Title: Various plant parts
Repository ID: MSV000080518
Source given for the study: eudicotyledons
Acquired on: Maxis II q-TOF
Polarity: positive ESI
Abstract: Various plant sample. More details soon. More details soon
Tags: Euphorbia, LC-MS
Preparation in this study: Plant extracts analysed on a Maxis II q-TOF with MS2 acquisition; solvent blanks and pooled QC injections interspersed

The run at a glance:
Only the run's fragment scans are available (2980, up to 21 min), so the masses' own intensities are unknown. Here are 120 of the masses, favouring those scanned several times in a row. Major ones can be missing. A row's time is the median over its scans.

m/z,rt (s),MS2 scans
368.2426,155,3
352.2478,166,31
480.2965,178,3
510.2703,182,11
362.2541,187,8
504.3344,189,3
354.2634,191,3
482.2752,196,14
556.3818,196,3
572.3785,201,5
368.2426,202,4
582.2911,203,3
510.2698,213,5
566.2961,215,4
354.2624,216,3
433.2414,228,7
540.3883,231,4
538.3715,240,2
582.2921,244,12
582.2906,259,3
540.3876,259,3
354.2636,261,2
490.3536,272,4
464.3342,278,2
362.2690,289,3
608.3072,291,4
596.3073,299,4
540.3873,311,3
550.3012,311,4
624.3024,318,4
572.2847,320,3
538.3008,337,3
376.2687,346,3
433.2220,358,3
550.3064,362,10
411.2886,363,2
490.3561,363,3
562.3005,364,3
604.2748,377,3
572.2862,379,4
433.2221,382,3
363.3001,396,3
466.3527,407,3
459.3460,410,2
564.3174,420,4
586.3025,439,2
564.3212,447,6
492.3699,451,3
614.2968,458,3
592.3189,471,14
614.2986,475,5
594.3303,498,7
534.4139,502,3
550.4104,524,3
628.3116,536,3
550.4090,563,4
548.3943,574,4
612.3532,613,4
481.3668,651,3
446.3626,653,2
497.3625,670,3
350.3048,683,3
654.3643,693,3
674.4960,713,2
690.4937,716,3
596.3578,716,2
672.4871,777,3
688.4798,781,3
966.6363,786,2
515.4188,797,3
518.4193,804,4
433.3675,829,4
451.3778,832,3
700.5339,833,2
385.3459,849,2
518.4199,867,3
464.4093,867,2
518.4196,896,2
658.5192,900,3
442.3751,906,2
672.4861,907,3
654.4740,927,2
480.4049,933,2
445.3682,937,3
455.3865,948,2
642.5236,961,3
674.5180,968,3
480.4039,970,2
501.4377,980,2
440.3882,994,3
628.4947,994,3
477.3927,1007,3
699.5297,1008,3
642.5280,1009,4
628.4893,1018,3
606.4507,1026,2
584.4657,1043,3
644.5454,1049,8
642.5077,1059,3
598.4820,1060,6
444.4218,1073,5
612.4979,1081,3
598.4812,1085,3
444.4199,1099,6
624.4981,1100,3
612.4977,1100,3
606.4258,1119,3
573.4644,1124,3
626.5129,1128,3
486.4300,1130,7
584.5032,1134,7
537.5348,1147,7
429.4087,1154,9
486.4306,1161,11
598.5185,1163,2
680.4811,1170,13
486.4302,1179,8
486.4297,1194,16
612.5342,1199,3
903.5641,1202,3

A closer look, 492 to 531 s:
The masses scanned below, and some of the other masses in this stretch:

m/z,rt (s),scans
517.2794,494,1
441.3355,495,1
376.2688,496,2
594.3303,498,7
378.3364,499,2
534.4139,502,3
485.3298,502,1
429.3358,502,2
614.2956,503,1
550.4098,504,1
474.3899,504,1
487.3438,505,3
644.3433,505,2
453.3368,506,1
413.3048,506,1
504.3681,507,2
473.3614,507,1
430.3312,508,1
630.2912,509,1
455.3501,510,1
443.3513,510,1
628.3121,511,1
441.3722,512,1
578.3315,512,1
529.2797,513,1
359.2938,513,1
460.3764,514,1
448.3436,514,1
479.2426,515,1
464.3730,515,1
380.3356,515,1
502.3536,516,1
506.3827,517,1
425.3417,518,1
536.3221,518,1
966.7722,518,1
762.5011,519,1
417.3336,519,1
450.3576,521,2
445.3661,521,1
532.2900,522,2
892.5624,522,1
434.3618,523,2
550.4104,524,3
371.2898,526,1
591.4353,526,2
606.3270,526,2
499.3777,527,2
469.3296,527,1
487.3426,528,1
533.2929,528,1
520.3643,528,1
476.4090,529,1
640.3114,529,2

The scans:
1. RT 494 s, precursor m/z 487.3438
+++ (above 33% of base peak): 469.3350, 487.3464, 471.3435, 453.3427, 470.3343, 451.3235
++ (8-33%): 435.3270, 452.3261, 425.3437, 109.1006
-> Ion formula probably C30H47O5+. Confidence 0.78.
Peak formulas, by exact mass: 487.3464: C30H47O5+ (precursor); 469.3350: C30H45O4+ (H2O lost); 451.3235: C30H43O3+ (2 H2O lost); 425.3437: C29H45O2+ (CH2O3 lost); 109.1006: C8H13+

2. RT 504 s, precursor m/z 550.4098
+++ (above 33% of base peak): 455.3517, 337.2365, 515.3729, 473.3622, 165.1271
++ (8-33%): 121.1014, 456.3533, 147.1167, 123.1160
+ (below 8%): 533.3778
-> Likely formula C32H52O6 ([M+NH4]+, ion C32H56NO6+). Confidence 0.92.
Peak formulas, by exact mass: 533.3778: C32H53O6+ (NH3 lost); 515.3729: C32H51O5+ (H2O + NH3 lost); 473.3622: C30H49O4+ (C2H7NO2 lost); 455.3517: C30H47O3+; 337.2365: C20H33O4+; 165.1271: C11H17O+; 147.1167: C11H15+

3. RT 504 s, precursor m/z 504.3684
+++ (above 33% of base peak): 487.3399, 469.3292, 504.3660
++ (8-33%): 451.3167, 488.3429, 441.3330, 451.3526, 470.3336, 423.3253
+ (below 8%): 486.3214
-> Likely formula C30H46O5 ([M+NH4]+, ion C30H50NO5+). Confidence 0.94.
Peak formulas, by exact mass: 504.3660: C30H50NO5+ (precursor); 487.3399: C30H47O5+ (NH3 lost); 469.3292: C30H45O4+ (H2O + NH3 lost); 451.3167: C30H43O3+ (2 H2O + NH3 lost); 441.3330: C29H45O3+ (CH5NO2 lost); 423.3253: C29H43O2+

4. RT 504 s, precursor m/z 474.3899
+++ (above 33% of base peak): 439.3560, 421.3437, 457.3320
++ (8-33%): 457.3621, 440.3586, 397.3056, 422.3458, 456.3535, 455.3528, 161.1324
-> Likely formula C30H48O3 ([M+NH4]+, ion C30H52NO3+). This scan alone may not settle the call. Confidence 0.85.
Peak formulas, by exact mass: 457.3621: C30H49O3+ (NH3 lost); 439.3560: C30H47O2+ (H2O + NH3 lost); 421.3437: C30H45O+ (2 H2O + NH3 lost); 397.3056: C27H41O2+

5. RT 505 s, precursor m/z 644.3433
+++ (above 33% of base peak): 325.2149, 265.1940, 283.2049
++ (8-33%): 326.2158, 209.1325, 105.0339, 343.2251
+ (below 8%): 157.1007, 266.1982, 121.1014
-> Likely formula C35H46O10 ([M+NH4]+, ion C35H50NO10+). Confidence 0.92.
Peak formulas, by exact mass: 343.2251: C22H31O3+; 325.2149: C22H29O2+; 283.2049: C20H27O+; 265.1940: C20H25+; 209.1325: C16H17+; 157.1007: C12H13+; 105.0339: C7H5O+

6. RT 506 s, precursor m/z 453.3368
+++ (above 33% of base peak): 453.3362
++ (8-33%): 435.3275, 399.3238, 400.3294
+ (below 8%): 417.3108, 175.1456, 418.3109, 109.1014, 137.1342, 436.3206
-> Ion formula C30H45O3+; adduct and structure open. Confidence 0.91.
Peak formulas, by exact mass: 453.3362: C30H45O3+ (precursor); 435.3275: C30H43O2+ (H2O lost); 417.3108: C30H41O+ (2 H2O lost); 399.3238: C27H43O2+ (C3H2O lost); 109.1014: C8H13+

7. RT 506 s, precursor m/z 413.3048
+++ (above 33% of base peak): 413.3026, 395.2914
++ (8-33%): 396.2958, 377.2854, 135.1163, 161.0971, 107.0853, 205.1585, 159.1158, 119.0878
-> Ion formula C27H41O3+; adduct and structure open. Confidence 0.94.
Peak formulas, by exact mass: 413.3026: C27H41O3+ (precursor); 395.2914: C27H39O2+ (H2O lost); 377.2854: C27H37O+ (2 H2O lost); 205.1585: C14H21O+; 161.0971: C11H13O+; 159.1158: C12H15+; 107.0853: C8H11+

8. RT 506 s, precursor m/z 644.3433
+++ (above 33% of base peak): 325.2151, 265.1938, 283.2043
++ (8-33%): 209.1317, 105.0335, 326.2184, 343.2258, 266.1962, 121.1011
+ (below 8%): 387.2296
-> Likely formula C35H46O10 ([M+NH4]+, ion C35H50NO10+). Confidence 0.92.
Peak formulas, by exact mass: 387.2296: C27H31O2+; 343.2258: C22H31O3+; 325.2151: C22H29O2+; 283.2043: C20H27O+; 265.1938: C20H25+; 209.1317: C16H17+; 105.0335: C7H5O+

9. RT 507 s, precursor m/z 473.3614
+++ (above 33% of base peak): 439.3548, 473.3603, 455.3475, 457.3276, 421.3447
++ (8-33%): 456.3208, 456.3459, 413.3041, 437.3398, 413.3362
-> Ion formula C30H49O4+; adduct and structure open. Confidence 1.00.
Peak formulas, by exact mass: 473.3603: C30H49O4+ (precursor); 457.3276: C29H45O4+ (CH4 lost); 455.3475: C30H47O3+ (H2O lost); 437.3398: C30H45O2+ (2 H2O lost); 413.3362: C28H45O2+ (C2H4O2 lost); 413.3041: C27H41O3+ (C3H8O lost)

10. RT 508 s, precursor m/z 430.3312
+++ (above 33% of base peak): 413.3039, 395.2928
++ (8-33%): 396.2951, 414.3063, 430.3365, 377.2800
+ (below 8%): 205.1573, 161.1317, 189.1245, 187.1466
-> Likely formula C27H40O3 ([M+NH4]+, ion C27H44NO3+). Confidence 0.96.
Peak formulas, by exact mass: 413.3039: C27H41O3+ (NH3 lost); 395.2928: C27H39O2+ (H2O + NH3 lost); 377.2800: C27H37O+ (2 H2O + NH3 lost); 205.1573: C14H21O+; 187.1466: C14H19+

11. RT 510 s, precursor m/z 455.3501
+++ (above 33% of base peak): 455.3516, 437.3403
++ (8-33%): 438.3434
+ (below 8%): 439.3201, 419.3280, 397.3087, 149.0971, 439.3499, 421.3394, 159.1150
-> Likely formula C30H46O3 ([M+H]+, ion C30H47O3+). Confidence 0.79.
Peak formulas, by exact mass: 455.3516: C30H47O3+ (precursor); 439.3201: C29H43O3+ (CH4 lost); 437.3403: C30H45O2+ (H2O lost); 419.3280: C30H43O+ (2 H2O lost); 397.3087: C27H41O2+ (C3H6O lost); 159.1150: C12H15+; 149.0971: C10H13O+

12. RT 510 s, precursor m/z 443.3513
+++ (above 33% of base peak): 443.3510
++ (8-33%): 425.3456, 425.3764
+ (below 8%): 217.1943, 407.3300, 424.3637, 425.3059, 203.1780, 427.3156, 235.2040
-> Ion formula probably C29H47O3+. Confidence 0.81.
Peak formulas, by exact mass: 443.3510: C29H47O3+ (precursor); 427.3156: C28H43O3+ (CH4 lost); 425.3456: C29H45O2+ (H2O lost); 407.3300: C29H43O+ (2 H2O lost); 235.2040: C16H27O+; 217.1943: C16H25+

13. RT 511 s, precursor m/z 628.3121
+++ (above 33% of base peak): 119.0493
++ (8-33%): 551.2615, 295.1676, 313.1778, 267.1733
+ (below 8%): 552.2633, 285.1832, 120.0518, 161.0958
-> [M+NH4]+ of C34H42O10; a weak lead is CC(=O)OC1C(C)=CC23OC2(CC(C)C3OC(=O)Cc2ccccc2)C(=O)C(C)C(OC(C)=O)C2C(C1OC(C)=O)C2(C)C or something close to it. Confidence 0.51. Class: Prenol lipids.
Peak formulas, by exact mass: 551.2615: C32H39O8+ (C2H7NO2 lost); 313.1778: C20H25O3+; 295.1676: C20H23O2+; 285.1832: C19H25O2+; 267.1733: C19H23O+; 161.0958: C11H13O+; 119.0493: C8H7O+

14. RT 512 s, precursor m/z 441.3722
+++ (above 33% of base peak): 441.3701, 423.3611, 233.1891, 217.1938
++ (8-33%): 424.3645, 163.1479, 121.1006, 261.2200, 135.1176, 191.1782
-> Likely formula C30H48O2 ([M+H]+, ion C30H49O2+). Confidence 0.82.
Peak formulas, by exact mass: 441.3701: C30H49O2+ (precursor); 423.3611: C30H47O+ (H2O lost); 261.2200: C18H29O+ (C12H20O lost); 233.1891: C16H25O+; 217.1938: C16H25+

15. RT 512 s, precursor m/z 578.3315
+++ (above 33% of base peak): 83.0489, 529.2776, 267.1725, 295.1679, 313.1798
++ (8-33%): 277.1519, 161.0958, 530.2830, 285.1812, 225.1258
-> Ion formula C31H48NO9+; adduct and structure open. Confidence 0.99.
Peak formulas, by exact mass: 529.2776: C30H41O8+; 313.1798: C20H25O3+; 295.1679: C20H23O2+; 285.1812: C19H25O2+; 267.1725: C19H23O+; 225.1258: C16H17O+; 161.0958: C11H13O+; 83.0489: C5H7O+

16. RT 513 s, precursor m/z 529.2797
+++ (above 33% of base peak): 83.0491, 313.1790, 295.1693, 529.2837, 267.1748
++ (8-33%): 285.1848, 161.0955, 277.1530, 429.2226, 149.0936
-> Ion formula probably C30H41O8+. Confidence 0.81.
Peak formulas, by exact mass: 529.2837: C30H41O8+ (precursor); 429.2226: C25H33O6+ (C5H8O2 lost); 313.1790: C20H25O3+; 295.1693: C20H23O2+; 285.1848: C19H25O2+; 267.1748: C19H23O+; 161.0955: C11H13O+; 83.0491: C5H7O+

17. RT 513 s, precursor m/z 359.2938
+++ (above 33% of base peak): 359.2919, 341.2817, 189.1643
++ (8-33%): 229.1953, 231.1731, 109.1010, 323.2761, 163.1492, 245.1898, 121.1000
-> Ion formula C24H39O2+; adduct and structure open. Confidence 1.00.
Peak formulas, by exact mass: 359.2919: C24H39O2+ (precursor); 341.2817: C24H37O+ (H2O lost); 323.2761: C24H35+ (2 H2O lost); 245.1898: C17H25O+ (C7H14O lost); 231.1731: C16H23O+ (C8H16O lost); 229.1953: C17H25+ (C7H14O2 lost); 109.1010: C8H13+

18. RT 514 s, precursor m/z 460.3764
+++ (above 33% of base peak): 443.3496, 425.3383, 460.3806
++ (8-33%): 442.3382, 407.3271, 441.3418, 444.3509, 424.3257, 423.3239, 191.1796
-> Likely formula C29H46O3 ([M+NH4]+, ion C29H50NO3+). Confidence 0.95.
Peak formulas, by exact mass: 460.3806: C29H50NO3+ (precursor); 443.3496: C29H47O3+ (NH3 lost); 425.3383: C29H45O2+ (H2O + NH3 lost); 407.3271: C29H43O+ (2 H2O + NH3 lost)

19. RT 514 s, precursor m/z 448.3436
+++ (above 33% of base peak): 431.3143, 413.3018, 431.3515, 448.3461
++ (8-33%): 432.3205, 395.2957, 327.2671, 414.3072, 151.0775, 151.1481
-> Ion formula probably C27H46NO4+. Confidence 0.87.
Peak formulas, by exact mass: 448.3461: C27H46NO4+ (precursor); 431.3143: C27H43O4+ (NH3 lost); 413.3018: C27H41O3+ (H2O + NH3 lost); 395.2957: C27H39O2+ (2 H2O + NH3 lost); 327.2671: C23H35O+ (C4H11NO3 lost); 151.1481: C11H19+

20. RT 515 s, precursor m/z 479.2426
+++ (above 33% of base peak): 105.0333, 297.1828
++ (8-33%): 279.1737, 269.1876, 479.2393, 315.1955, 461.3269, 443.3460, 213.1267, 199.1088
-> Ion formula probably C29H35O6+. Confidence 0.90.
Peak formulas, by exact mass: 479.2393: C29H35O6+ (precursor); 315.1955: C20H27O3+ (C9H8O3 lost); 297.1828: C20H25O2+ (C9H10O4 lost); 279.1737: C20H23O+; 269.1876: C19H25O+; 213.1267: C15H17O+; 105.0333: C7H5O+
Structure candidates for C29H34O6 [M+H]+, most likely first: CC(=O)OC1C(C)=CC23C(=O)C(C=C(C)C(OC(=O)c4ccccc4)C12O)C1C(CC3C)C1(C)C: 19%; CC(=O)OC1C(C)=CC2C(=O)C3(C=C(C)C(OC(=O)c4ccccc4)C13O)C(C)CC1C2C1(C)C: 5%; not listed: 76%

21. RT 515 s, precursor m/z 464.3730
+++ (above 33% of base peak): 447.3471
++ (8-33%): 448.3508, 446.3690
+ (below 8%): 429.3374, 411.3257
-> Ion formula probably C28H50NO4+. Confidence 0.78.
Peak formulas, by exact mass: 447.3471: C28H47O4+ (NH3 lost); 429.3374: C28H45O3+ (H2O + NH3 lost); 411.3257: C28H43O2+ (2 H2O + NH3 lost)

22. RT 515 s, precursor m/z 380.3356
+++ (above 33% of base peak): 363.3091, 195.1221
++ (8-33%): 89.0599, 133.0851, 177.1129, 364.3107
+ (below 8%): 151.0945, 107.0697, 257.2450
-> 3,6,9,12-Tetraoxatetracosan-1-ol, CCCCCCCCCCCCOCCOCCOCCOCCO or a close isomer (C20H42O5, [M+NH4]+). Confidence 0.94.
Peak formulas, by exact mass: 363.3091: C20H43O5+ (NH3 lost); 195.1221: C8H19O5+ (C12H27N lost); 151.0945: C6H15O4+; 107.0697: C4H11O3+
Structure candidates for C20H42O5 [M+NH4]+, most likely first: 3,6,9,12-Tetraoxatetracosan-1-ol, CCCCCCCCCCCCOCCOCCOCCOCCO: 41%; not listed: 59%

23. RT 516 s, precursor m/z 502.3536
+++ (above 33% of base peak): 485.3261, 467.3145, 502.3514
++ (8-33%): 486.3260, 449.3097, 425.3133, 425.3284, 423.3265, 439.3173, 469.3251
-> Likely formula C30H44O5 ([M+NH4]+, ion C30H48NO5+). Confidence 0.79.
Peak formulas, by exact mass: 502.3514: C30H48NO5+ (precursor); 486.3260: C29H44NO5+ (CH4 lost); 485.3261: C30H45O5+ (NH3 lost); 467.3145: C30H43O4+ (H2O + NH3 lost); 439.3173: C29H43O3+ (CH5NO2 lost); 423.3265: C29H43O2+ (CH5NO3 lost)

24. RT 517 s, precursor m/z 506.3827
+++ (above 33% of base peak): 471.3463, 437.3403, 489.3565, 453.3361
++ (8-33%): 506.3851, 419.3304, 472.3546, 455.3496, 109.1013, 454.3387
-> Ion formula probably C30H52NO5+. Confidence 0.75.
Peak formulas, by exact mass: 506.3851: C30H52NO5+ (precursor); 489.3565: C30H49O5+ (NH3 lost); 471.3463: C30H47O4+ (H2O + NH3 lost); 453.3361: C30H45O3+ (2 H2O + NH3 lost); 109.1013: C8H13+

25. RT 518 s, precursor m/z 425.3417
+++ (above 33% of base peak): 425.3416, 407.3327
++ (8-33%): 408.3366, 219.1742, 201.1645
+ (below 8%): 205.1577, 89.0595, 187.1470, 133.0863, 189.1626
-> Ion formula C29H45O2+; adduct and structure open. Confidence 1.00.
Peak formulas, by exact mass: 425.3416: C29H45O2+ (precursor); 407.3327: C29H43O+ (H2O lost); 219.1742: C15H23O+; 205.1577: C14H21O+; 201.1645: C15H21+; 187.1470: C14H19+

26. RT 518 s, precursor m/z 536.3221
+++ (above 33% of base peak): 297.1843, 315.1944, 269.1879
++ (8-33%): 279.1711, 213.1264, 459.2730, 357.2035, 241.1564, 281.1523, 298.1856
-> Likely formula C29H42O8 ([M+NH4]+, ion C29H46NO8+). Confidence 0.98. Class: Prenol lipids.
Peak formulas, by exact mass: 459.2730: C27H39O6+ (C2H7NO2 lost); 357.2035: C22H29O4+ (C7H17NO4 lost); 315.1944: C20H27O3+; 297.1843: C20H25O2+; 281.1523: C19H21O2+; 279.1711: C20H23O+; 269.1879: C19H25O+; 241.1564: C17H21O+; 213.1264: C15H17O+

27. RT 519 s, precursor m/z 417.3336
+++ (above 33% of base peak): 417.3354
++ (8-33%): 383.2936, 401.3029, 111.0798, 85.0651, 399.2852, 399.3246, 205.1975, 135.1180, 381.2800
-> Ion formula probably C27H45O3+. Confidence 0.85.
Peak formulas, by exact mass: 417.3354: C27H45O3+ (precursor); 401.3029: C26H41O3+ (CH4 lost); 399.3246: C27H43O2+ (H2O lost); 383.2936: C26H39O2+; 111.0798: C7H11O+; 85.0651: C5H9O+

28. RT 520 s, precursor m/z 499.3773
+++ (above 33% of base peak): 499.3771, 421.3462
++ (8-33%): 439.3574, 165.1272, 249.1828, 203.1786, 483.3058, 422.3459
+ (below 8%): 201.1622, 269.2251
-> Ion formula C32H51O4+; adduct and structure open. Confidence 0.98.
Peak formulas, by exact mass: 499.3771: C32H51O4+ (precursor); 439.3574: C30H47O2+ (C2H4O2 lost); 421.3462: C30H45O+ (C2H6O3 lost); 269.2251: C20H29+; 249.1828: C16H25O2+; 201.1622: C15H21+; 165.1272: C11H17O+

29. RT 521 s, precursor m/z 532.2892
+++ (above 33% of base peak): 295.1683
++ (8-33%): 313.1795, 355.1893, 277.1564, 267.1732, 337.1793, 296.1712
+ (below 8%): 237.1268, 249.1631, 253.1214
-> Likely formula C29H38O8 ([M+NH4]+, ion C29H42NO8+). Confidence 0.93.
Peak formulas, by exact mass: 355.1893: C22H27O4+ (C7H15NO4 lost); 337.1793: C22H25O3+ (C7H17NO5 lost); 313.1795: C20H25O3+; 295.1683: C20H23O2+; 277.1564: C20H21O+; 267.1732: C19H23O+; 253.1214: C17H17O2+; 249.1631: C19H21+; 237.1268: C17H17O+

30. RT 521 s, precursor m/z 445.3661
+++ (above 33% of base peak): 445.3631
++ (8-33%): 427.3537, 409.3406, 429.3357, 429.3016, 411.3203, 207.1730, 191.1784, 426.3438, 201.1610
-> Ion formula probably C29H49O3+. Confidence 0.57.
Peak formulas, by exact mass: 445.3631: C29H49O3+ (precursor); 429.3357: C28H45O3+ (CH4 lost); 427.3537: C29H47O2+ (H2O lost); 411.3203: C28H43O2+; 207.1730: C14H23O+; 201.1610: C15H21+

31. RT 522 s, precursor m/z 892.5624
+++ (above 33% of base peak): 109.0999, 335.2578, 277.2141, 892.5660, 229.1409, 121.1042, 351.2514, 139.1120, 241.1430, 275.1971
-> No confident formula. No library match.

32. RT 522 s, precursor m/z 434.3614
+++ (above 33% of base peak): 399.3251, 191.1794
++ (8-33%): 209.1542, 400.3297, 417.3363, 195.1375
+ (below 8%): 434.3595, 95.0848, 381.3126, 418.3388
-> Ion formula C27H48NO3+; adduct and structure open. Confidence 1.00.
Peak formulas, by exact mass: 434.3595: C27H48NO3+ (precursor); 417.3363: C27H45O3+ (NH3 lost); 399.3251: C27H43O2+ (H2O + NH3 lost); 381.3126: C27H41O+ (2 H2O + NH3 lost); 209.1542: C13H21O2+; 195.1375: C12H19O2+; 95.0848: C7H11+

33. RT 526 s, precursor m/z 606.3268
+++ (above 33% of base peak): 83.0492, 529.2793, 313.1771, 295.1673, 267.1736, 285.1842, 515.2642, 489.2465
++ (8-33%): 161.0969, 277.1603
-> Likely formula C32H44O10 ([M+NH4]+, ion C32H48NO10+). Confidence 0.90.
Peak formulas, by exact mass: 529.2793: C30H41O8+ (C2H7NO2 lost); 515.2642: C29H39O8+ (C3H9NO2 lost); 489.2465: C27H37O8+ (C5H11NO2 lost); 313.1771: C20H25O3+; 295.1673: C20H23O2+; 285.1842: C19H25O2+; 277.1603: C20H21O+; 267.1736: C19H23O+; 161.0969: C11H13O+; 83.0492: C5H7O+
Structure candidates for C32H44O10 [M+NH4]+, most likely first: CC(=O)OC1C(C)=CC23OC2(CC(C)C3OC(C)=O)C(=O)C(C)C(OC(C)=O)C2C(C1OC(=O)C1(C)CC1C)C2(C)C: 17%; CC(=O)OC1C(C)=CC23OC2(CC(C)C3OC(=O)C2(C)CC2C)C(=O)C(C)C(OC(C)=O)C2C(C1OC(C)=O)C2(C)C: 12%; not listed: 71%

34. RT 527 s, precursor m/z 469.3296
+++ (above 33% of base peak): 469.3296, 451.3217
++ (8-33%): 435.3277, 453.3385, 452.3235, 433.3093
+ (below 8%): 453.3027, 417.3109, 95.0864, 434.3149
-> Ion formula C30H45O4+; adduct and structure open. Confidence 1.00.
Peak formulas, by exact mass: 469.3296: C30H45O4+ (precursor); 453.3027: C29H41O4+ (CH4 lost); 451.3217: C30H43O3+ (H2O lost); 433.3093: C30H41O2+ (2 H2O lost); 95.0864: C7H11+

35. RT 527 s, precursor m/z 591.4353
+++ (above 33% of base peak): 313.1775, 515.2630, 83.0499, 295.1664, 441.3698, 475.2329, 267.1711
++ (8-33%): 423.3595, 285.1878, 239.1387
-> Ion formula C34H59N2O6+; adduct and structure open. Another ion of the same compound would help confirm this. Confidence 0.93.
Peak formulas, by exact mass: 239.1387: C12H19N2O3+; 83.0499: C5H7O+

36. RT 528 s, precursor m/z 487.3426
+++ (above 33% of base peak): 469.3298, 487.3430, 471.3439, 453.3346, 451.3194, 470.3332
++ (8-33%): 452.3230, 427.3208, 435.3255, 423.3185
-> Ion formula C30H47O5+; adduct and structure open. Confidence 0.91.
Peak formulas, by exact mass: 487.3430: C30H47O5+ (precursor); 469.3298: C30H45O4+ (H2O lost); 451.3194: C30H43O3+ (2 H2O lost); 427.3208: C28H43O3+ (C2H4O2 lost)

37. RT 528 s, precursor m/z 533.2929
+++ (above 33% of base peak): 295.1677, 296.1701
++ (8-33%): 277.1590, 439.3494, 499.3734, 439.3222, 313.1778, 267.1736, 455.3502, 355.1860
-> No confident formula. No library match.

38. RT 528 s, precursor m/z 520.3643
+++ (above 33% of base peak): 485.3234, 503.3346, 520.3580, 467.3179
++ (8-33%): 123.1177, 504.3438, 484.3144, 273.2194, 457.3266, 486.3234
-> Ion formula probably C30H50NO6+. Confidence 0.59.
Peak formulas, by exact mass: 520.3580: C30H50NO6+ (precursor); 503.3346: C30H47O6+ (NH3 lost); 486.3234: C29H44NO5+; 485.3234: C30H45O5+ (H2O + NH3 lost); 467.3179: C30H43O4+ (2 H2O + NH3 lost); 457.3266: C29H45O4+ (CH5NO2 lost); 273.2194: C19H29O+

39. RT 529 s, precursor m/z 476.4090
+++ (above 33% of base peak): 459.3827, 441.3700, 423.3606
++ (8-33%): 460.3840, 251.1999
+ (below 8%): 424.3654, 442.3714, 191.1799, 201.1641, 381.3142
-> Ion formula C30H54NO3+; adduct and structure open. Confidence 1.00.
Peak formulas, by exact mass: 459.3827: C30H51O3+ (NH3 lost); 441.3700: C30H49O2+ (H2O + NH3 lost); 423.3606: C30H47O+ (2 H2O + NH3 lost); 381.3142: C27H41O+; 251.1999: C16H27O2+; 201.1641: C15H21+

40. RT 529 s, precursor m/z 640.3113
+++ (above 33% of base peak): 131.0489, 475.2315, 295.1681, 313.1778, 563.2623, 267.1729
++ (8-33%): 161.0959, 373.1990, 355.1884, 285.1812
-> Likely formula C35H42O10 ([M+NH4]+, ion C35H46NO10+). Confidence 0.98.
Peak formulas, by exact mass: 563.2623: C33H39O8+ (C2H7NO2 lost); 475.2315: C26H35O8+ (C9H11NO2 lost); 373.1990: C22H29O5+; 355.1884: C22H27O4+; 313.1778: C20H25O3+; 295.1681: C20H23O2+; 285.1812: C19H25O2+; 267.1729: C19H23O+; 161.0959: C11H13O+; 131.0489: C9H7O+

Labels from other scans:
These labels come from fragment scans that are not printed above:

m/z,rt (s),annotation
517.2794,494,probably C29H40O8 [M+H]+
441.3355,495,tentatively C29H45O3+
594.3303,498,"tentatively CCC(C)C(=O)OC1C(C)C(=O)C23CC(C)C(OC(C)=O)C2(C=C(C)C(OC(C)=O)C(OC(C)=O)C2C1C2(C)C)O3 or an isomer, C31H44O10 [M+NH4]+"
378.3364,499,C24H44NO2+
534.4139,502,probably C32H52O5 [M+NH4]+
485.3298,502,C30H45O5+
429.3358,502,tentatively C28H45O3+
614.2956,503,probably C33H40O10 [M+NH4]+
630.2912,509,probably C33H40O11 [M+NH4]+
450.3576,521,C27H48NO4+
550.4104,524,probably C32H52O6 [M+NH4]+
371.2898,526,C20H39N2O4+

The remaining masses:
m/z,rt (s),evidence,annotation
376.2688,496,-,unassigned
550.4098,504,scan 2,probably C32H52O6 [M+NH4]+
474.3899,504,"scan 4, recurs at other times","probably C30H48O3 [M+NH4]+ (perhaps background, or a peak's tail)"
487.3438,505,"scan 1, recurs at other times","tentatively C30H47O5+ (perhaps background, or a peak's tail)"
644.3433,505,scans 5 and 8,probably C35H46O10 [M+NH4]+
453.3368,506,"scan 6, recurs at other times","C30H45O3+ (perhaps background, or a peak's tail)"
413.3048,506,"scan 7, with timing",probably [M+H]+ of the molecule that gives 430.3312 (C27H40O3)
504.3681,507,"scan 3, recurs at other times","probably C30H46O5 [M+NH4]+ (perhaps background, or a peak's tail)"
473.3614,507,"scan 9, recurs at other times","C30H49O4+ (perhaps background, or a peak's tail)"
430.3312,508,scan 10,probably C27H40O3 [M+NH4]+
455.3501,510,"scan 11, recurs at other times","probably C30H46O3 [M+H]+ (perhaps background, or a peak's tail)"
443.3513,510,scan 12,tentatively C29H47O3+
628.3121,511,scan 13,"tentatively CC(=O)OC1C(C)=CC23OC2(CC(C)C3OC(=O)Cc2ccccc2)C(=O)C(C)C(OC(C)=O)C2C(C1OC(C)=O)C2(C)C or an isomer, C34H42O10 [M+NH4]+"
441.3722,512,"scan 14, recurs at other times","probably C30H48O2 [M+H]+ (perhaps background, or a peak's tail)"
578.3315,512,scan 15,C31H48NO9+
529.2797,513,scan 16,tentatively C30H41O8+
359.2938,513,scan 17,C24H39O2+
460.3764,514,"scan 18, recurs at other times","probably C29H46O3 [M+NH4]+ (perhaps background, or a peak's tail)"
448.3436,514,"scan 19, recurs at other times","tentatively C27H46NO4+ (perhaps background, or a peak's tail)"
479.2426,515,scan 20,tentatively C29H35O6+
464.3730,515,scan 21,tentatively C28H50NO4+
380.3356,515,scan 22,"3,6,9,12-Tetraoxatetracosan-1-ol or an isomer, C20H42O5 [M+NH4]+, usually a lab contaminant"
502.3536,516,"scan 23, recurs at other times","probably C30H44O5 [M+NH4]+ (perhaps background, or a peak's tail)"
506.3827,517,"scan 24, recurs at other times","tentatively C30H52NO5+ (perhaps background, or a peak's tail)"
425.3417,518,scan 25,C29H45O2+
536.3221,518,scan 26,probably C29H42O8 [M+NH4]+
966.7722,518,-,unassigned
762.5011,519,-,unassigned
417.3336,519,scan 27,tentatively C27H45O3+
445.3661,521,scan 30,tentatively C29H49O3+
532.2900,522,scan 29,probably C29H38O8 [M+NH4]+
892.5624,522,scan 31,unassigned
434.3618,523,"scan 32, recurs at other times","C27H48NO3+ (perhaps background, or a peak's tail)"
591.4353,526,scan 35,probably C34H59N2O6+
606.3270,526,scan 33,probably C32H44O10 [M+NH4]+
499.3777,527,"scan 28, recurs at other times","C32H51O4+ (perhaps background, or a peak's tail)"
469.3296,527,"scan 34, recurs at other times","C30H45O4+ (perhaps background, or a peak's tail)"
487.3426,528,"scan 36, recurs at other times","C30H47O5+ (perhaps background, or a peak's tail)"
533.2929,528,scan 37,unassigned
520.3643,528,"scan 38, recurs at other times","tentatively C30H50NO6+ (perhaps background, or a peak's tail)"
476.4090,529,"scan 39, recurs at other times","C30H54NO3+ (perhaps background, or a peak's tail)"
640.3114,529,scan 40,probably C35H42O10 [M+NH4]+

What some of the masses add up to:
- At 508 s, 2 masses probably come from one molecule, C27H40O3: 430.3312 [M+NH4]+ and 413.3048 [M+H]+.